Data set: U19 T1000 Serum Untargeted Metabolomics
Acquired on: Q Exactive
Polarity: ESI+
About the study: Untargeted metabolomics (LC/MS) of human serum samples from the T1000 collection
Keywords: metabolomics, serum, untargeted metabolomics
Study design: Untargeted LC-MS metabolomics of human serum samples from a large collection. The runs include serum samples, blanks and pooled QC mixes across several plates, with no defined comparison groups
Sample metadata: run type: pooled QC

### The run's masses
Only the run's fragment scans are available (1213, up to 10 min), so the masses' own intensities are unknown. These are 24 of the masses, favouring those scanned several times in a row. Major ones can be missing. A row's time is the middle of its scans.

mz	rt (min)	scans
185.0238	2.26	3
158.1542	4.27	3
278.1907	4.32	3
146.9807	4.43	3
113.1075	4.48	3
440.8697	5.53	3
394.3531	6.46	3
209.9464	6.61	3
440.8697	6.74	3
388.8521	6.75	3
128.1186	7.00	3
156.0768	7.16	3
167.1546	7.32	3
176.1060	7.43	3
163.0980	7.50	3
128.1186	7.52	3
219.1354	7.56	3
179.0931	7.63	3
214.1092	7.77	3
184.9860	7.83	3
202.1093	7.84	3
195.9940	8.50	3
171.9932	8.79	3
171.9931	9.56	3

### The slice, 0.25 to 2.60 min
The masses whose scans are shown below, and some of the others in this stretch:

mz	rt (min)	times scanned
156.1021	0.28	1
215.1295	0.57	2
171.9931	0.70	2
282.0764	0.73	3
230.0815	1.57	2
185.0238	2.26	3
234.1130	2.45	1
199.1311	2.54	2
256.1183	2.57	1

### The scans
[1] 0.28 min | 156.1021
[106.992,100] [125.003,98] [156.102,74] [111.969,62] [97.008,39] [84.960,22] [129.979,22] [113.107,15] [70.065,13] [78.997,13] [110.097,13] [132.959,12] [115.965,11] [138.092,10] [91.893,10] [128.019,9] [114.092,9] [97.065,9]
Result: C8H14NO2+; most likely C8H13NO2 as [M+H]+. No structure assigned. Some main peaks are unassigned, so the spectrum may be mixed.

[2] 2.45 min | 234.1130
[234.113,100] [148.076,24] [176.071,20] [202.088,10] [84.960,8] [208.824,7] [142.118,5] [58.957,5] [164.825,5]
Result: The ion is C13H16NO3+. This scan alone may not settle the call.
Peak formulas, by exact mass:
- 148.076 C9H10NO+ (C4H6O2 lost)
- 176.071 C10H10NO2+ (C3H6O lost)
- 234.113 C13H16NO3+ (precursor)

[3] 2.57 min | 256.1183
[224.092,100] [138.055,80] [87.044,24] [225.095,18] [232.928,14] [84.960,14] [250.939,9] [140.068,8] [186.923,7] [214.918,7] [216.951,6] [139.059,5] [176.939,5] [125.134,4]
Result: Tentative composition C12H18NO5+. Another ion of the same compound would help confirm this.
Peak formulas, by exact mass:
- 87.044 C4H7O2+ (C8H11NO3 lost)
- 224.092 C11H14NO4+ (CH4O lost)

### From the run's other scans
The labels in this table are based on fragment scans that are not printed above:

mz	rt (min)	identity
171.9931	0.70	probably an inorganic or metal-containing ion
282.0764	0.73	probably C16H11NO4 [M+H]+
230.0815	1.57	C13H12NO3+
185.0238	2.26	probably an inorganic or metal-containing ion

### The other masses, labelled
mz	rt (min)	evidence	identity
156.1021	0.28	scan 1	probably C8H13NO2 [M+H]+ (the spectrum may be mixed)
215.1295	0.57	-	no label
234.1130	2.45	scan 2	probably C13H16NO3+
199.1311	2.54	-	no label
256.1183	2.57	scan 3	tentatively C12H18NO5+